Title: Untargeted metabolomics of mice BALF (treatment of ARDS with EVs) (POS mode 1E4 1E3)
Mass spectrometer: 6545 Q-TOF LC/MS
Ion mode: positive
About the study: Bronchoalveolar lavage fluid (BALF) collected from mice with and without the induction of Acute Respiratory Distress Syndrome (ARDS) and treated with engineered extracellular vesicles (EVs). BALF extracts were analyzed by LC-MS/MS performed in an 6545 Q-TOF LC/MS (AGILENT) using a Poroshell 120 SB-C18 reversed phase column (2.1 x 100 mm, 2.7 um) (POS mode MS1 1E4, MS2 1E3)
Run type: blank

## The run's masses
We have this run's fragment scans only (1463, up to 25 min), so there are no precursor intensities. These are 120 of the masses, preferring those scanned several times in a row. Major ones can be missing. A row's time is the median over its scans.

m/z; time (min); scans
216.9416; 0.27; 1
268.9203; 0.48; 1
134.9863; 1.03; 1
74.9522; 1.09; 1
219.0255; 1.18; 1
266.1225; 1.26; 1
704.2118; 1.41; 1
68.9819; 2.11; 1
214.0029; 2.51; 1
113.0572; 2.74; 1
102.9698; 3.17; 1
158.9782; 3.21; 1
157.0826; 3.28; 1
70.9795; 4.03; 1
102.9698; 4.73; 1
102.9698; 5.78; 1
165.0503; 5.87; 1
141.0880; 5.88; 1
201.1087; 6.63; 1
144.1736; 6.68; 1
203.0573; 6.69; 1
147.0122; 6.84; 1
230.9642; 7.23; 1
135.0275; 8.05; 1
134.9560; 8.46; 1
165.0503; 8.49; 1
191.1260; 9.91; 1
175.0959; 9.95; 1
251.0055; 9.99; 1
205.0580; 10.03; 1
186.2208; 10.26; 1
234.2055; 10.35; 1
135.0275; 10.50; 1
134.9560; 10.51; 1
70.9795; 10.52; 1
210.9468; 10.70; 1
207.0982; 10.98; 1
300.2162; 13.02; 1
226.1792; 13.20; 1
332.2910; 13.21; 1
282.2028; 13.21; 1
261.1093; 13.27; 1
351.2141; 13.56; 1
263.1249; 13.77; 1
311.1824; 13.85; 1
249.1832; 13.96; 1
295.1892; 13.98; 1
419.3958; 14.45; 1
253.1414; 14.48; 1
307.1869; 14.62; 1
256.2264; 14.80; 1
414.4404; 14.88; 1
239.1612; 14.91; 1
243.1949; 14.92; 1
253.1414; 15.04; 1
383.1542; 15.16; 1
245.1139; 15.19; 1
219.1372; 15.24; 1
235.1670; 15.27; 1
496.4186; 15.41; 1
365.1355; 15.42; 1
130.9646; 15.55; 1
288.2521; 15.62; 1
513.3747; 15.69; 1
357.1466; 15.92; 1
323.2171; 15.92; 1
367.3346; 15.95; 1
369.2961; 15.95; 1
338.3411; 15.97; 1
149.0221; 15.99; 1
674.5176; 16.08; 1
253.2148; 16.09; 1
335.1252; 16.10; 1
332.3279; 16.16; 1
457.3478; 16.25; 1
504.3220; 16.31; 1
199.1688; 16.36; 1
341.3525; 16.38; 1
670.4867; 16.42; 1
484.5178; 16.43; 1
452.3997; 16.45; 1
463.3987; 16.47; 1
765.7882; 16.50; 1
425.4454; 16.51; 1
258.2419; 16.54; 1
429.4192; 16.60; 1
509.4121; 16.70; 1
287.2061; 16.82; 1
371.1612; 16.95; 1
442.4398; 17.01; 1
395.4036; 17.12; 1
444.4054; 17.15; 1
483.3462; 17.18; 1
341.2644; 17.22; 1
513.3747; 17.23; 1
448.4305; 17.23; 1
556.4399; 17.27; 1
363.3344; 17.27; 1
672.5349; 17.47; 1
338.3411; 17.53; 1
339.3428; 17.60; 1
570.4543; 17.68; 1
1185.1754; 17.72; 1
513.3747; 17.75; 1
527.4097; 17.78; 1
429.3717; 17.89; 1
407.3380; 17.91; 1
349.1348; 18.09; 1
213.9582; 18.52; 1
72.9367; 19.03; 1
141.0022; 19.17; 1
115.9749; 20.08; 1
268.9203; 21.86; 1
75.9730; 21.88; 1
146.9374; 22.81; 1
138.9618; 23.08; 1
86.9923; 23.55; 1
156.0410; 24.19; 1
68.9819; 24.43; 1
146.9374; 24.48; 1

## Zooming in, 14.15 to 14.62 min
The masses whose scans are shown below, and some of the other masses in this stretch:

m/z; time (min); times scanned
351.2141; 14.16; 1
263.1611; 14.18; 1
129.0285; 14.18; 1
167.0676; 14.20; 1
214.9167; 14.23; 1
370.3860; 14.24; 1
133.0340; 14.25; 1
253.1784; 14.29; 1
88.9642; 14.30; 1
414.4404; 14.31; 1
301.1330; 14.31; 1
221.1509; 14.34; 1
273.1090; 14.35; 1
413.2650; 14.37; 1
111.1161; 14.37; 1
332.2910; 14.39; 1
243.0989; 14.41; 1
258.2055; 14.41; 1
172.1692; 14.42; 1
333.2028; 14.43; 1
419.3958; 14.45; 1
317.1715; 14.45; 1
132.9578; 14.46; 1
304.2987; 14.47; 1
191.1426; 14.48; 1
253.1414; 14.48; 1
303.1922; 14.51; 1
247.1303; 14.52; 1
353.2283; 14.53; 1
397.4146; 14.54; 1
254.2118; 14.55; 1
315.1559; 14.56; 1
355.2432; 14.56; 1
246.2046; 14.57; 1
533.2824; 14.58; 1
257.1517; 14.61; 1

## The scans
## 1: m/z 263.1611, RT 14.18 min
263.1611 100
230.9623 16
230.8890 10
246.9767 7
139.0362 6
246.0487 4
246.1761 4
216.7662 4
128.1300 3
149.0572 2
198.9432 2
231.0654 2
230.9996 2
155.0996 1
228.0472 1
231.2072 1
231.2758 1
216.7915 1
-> Best ion formula, uncertain: C14H24NaO3+. This ion alone may not settle the call.

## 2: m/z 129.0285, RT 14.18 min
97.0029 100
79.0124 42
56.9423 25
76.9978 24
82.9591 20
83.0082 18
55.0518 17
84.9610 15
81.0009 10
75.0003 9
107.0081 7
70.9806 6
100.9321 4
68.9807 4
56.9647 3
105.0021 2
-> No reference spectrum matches. Candidate ion formulas, none certain: C4H5N2O3+ 0.25. Mass differences fit CH4O to 97.0029.

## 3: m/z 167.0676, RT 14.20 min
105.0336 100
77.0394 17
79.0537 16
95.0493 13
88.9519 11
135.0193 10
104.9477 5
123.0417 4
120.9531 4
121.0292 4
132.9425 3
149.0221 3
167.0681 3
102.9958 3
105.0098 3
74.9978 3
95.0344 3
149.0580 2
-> Best ion formula, uncertain: C7H12NaO3+.

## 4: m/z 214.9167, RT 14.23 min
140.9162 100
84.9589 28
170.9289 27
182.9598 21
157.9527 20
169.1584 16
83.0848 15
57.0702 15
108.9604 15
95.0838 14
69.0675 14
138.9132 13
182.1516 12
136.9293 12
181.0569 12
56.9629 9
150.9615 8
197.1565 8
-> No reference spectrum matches. No confident formula. Mass differences fit C2H2O3 to 140.9162.

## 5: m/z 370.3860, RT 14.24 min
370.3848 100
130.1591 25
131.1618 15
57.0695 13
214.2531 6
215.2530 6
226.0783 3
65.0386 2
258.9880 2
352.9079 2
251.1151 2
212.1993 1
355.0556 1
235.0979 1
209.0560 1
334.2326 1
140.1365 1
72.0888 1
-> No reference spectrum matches. No confident formula.

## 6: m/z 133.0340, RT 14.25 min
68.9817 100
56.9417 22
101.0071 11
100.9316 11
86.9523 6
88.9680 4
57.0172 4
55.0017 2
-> Reads as magnesium adduct ion (MgC3H9O4+).

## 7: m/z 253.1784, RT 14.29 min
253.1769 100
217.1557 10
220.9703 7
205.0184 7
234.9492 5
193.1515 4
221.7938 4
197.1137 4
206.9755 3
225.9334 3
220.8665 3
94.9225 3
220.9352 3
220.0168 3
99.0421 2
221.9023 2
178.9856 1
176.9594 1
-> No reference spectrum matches. No confident formula. Mass differences fit 2 H2O to 217.1557, C4H8 to 197.1137.

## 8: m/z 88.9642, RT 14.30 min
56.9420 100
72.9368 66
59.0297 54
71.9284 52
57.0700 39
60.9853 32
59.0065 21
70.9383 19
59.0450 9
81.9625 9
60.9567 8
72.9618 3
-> Reads as inorganic or metal-containing ion.

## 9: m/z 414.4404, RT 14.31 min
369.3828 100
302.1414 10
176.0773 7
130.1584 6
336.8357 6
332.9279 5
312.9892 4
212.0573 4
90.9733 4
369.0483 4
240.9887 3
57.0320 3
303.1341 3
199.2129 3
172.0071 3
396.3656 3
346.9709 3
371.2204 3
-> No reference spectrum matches. No confident formula. Mass differences fit C2H7N to 369.3828.

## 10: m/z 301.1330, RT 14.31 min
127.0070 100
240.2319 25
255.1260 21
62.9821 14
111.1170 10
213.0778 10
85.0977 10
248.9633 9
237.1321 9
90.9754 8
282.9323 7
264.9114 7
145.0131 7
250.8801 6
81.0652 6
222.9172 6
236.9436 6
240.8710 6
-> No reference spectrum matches. No confident formula. Mass differences fit CH2O2 to 255.1260.

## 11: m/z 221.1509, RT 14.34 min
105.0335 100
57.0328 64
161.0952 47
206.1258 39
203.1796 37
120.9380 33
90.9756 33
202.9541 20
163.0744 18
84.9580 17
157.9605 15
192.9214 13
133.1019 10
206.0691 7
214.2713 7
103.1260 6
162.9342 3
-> Composition C12H22NaO2+; not identified further. This ion alone may not settle the call.

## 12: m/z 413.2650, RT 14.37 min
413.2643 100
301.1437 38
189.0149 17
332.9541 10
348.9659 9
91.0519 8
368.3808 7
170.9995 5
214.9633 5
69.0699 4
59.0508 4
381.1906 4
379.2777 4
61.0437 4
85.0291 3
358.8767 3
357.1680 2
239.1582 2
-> Ion C24H38NaO4+, likely [M+Na]+ of C24H38O4; structure open. Likely class: Benzene and substituted derivatives.
Candidates for C24H38O4 [M+Na]+, with the chance of each: Dioctyl Phthalate, CCCCCCCCOC(=O)c1ccccc1C(=O)OCCCCCCCC, p=26%; Diisooctyl phthalate, CC(C)CCCCCOC(=O)c1ccccc1C(=O)OCCCCCC(C)C, p=7%; CCCCCCC(C)OC(=O)c1ccccc1C(=O)OC(C)CCCCCC, p=3%; none of these, p=64%
Assigned peaks: m/z 59.0508 C3H7O+; m/z 69.0699 C5H9+; m/z 85.0291 C4H5O2+; m/z 189.0149 C8H6NaO4+; m/z 301.1437 C16H22NaO4+; m/z 413.2643 C24H38NaO4+ precursor

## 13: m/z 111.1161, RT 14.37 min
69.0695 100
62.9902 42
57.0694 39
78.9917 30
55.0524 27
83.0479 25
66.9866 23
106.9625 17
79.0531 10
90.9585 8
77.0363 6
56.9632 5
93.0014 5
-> Best ion formula, uncertain: C8H15+. Much of the strong signal is not assigned to this ion.

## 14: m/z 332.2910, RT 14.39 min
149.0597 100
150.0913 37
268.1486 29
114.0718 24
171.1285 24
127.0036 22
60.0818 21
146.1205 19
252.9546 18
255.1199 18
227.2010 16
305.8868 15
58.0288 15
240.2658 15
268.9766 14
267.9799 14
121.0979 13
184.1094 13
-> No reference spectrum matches. No confident formula.

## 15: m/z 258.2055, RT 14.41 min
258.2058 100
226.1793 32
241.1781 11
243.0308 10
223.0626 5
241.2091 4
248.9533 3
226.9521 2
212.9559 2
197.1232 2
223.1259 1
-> Ion C14H28NO3+, likely [M+H]+ of C14H27NO3; structure open. A better scan would help confirm this.
Assigned peaks: m/z 226.1793 C13H24NO2+ loss of CH4O; m/z 241.1781 C14H25O3+ loss of NH3; m/z 258.2058 C14H28NO3+ precursor

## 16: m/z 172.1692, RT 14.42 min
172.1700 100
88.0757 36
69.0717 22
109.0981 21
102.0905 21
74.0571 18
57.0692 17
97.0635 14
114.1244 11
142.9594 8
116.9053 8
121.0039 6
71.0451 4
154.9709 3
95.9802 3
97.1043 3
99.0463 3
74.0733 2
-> Ion C10H22NO+, likely [M+H]+ of C10H21NO; structure open.

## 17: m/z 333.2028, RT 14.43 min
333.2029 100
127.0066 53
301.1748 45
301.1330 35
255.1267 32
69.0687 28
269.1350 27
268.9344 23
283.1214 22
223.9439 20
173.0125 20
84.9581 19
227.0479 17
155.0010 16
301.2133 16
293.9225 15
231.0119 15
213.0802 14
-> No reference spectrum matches. No confident formula. Mass differences fit CH4O to 301.1748.

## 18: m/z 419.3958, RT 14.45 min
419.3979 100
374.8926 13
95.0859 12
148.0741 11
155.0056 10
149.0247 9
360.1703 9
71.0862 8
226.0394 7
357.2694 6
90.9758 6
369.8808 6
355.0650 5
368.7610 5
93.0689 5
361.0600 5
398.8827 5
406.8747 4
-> Best ion formula, uncertain: C25H52N2NaO+. This ion alone may not settle the call.

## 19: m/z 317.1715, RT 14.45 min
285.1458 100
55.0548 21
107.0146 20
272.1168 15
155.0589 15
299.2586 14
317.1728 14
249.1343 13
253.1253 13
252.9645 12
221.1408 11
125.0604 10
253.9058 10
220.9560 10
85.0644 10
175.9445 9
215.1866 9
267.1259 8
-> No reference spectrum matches. No confident formula. Mass differences fit CH4O to 285.1458.

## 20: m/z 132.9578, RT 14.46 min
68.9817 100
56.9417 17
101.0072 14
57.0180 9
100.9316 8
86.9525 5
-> Reads as inorganic or metal-containing ion.

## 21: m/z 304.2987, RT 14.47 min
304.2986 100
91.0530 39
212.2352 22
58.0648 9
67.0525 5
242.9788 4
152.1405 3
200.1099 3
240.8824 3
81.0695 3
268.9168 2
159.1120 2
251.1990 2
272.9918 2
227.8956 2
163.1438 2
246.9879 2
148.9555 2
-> Composition C21H38N+; not identified further. A better scan would help confirm this.
Assigned peaks: m/z 58.0648 C3H8N+; m/z 81.0695 C6H9+; m/z 91.0530 C7H7+; m/z 212.2352 C14H30N+ loss of C7H8; m/z 304.2986 C21H38N+ precursor

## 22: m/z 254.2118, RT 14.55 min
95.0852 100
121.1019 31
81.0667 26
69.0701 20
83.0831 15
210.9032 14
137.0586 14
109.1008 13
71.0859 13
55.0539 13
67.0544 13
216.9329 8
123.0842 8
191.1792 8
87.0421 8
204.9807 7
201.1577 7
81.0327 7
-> Composition C15H28NO2+; not identified further.
Assigned peaks: m/z 55.0539 C4H7+; m/z 67.0544 C5H7+; m/z 69.0701 C5H9+; m/z 71.0859 C5H11+; m/z 81.0327 C5H5O+; m/z 95.0852 C7H11+; m/z 109.1008 C8H13+; m/z 121.1019 C9H13+; m/z 137.0586 C8H9O2+; m/z 191.1792 C14H23+ loss of CH5NO2

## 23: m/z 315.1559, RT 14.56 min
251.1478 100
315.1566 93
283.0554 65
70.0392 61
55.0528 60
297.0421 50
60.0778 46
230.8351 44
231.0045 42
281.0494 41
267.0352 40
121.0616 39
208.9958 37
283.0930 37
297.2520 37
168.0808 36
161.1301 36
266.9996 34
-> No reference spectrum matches. No confident formula.

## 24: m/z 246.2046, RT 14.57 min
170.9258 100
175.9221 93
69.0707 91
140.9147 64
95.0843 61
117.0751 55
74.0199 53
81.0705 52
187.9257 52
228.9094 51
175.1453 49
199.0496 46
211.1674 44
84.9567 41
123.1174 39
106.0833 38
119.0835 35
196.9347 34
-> Best ion formula, uncertain: C13H28NO3+. A better scan would help confirm this. Much of the strong signal is not assigned to this ion.

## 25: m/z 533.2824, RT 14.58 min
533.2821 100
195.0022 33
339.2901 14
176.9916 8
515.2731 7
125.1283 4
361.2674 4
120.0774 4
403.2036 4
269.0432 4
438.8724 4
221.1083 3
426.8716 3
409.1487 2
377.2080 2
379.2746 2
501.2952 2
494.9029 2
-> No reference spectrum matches. No confident formula. Mass differences fit H2O to 515.2731.

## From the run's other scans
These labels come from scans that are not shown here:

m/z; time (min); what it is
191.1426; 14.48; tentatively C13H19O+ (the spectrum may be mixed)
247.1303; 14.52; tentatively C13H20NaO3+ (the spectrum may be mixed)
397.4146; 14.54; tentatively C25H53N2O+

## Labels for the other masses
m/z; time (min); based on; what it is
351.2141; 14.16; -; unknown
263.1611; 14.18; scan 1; tentatively C14H24NaO3+
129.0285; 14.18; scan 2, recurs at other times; unknown (perhaps background, or a peak's tail)
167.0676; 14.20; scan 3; tentatively C7H12NaO3+
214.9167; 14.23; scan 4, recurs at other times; unknown (perhaps background, or a peak's tail)
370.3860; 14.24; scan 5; unknown
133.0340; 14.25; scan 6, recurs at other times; probably a magnesium adduct ion (perhaps background, or a peak's tail)
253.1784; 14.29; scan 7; unknown
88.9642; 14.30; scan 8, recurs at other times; probably an inorganic or metal-containing ion (perhaps background, or a peak's tail)
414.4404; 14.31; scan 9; unknown
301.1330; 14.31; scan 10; unknown
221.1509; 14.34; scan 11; probably C12H22NaO2+
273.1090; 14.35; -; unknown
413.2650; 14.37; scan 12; probably C24H38O4 [M+Na]+
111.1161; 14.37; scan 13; tentatively C8H15+ (the spectrum may be mixed)
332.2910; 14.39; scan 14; unknown
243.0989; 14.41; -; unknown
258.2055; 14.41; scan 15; probably C14H27NO3 [M+H]+
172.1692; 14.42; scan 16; probably C10H21NO [M+H]+
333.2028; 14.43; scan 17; unknown
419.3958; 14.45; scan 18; tentatively C25H52N2NaO+
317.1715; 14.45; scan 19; unknown
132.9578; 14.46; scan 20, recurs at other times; probably an inorganic or metal-containing ion (perhaps background, or a peak's tail)
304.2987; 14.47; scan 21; probably C21H38N+
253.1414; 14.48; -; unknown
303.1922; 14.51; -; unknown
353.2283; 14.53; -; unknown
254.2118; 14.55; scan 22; C15H28NO2+
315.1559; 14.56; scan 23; unknown
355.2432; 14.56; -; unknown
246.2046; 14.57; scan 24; tentatively C13H28NO3+ (the spectrum may be mixed)
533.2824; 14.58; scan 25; unknown
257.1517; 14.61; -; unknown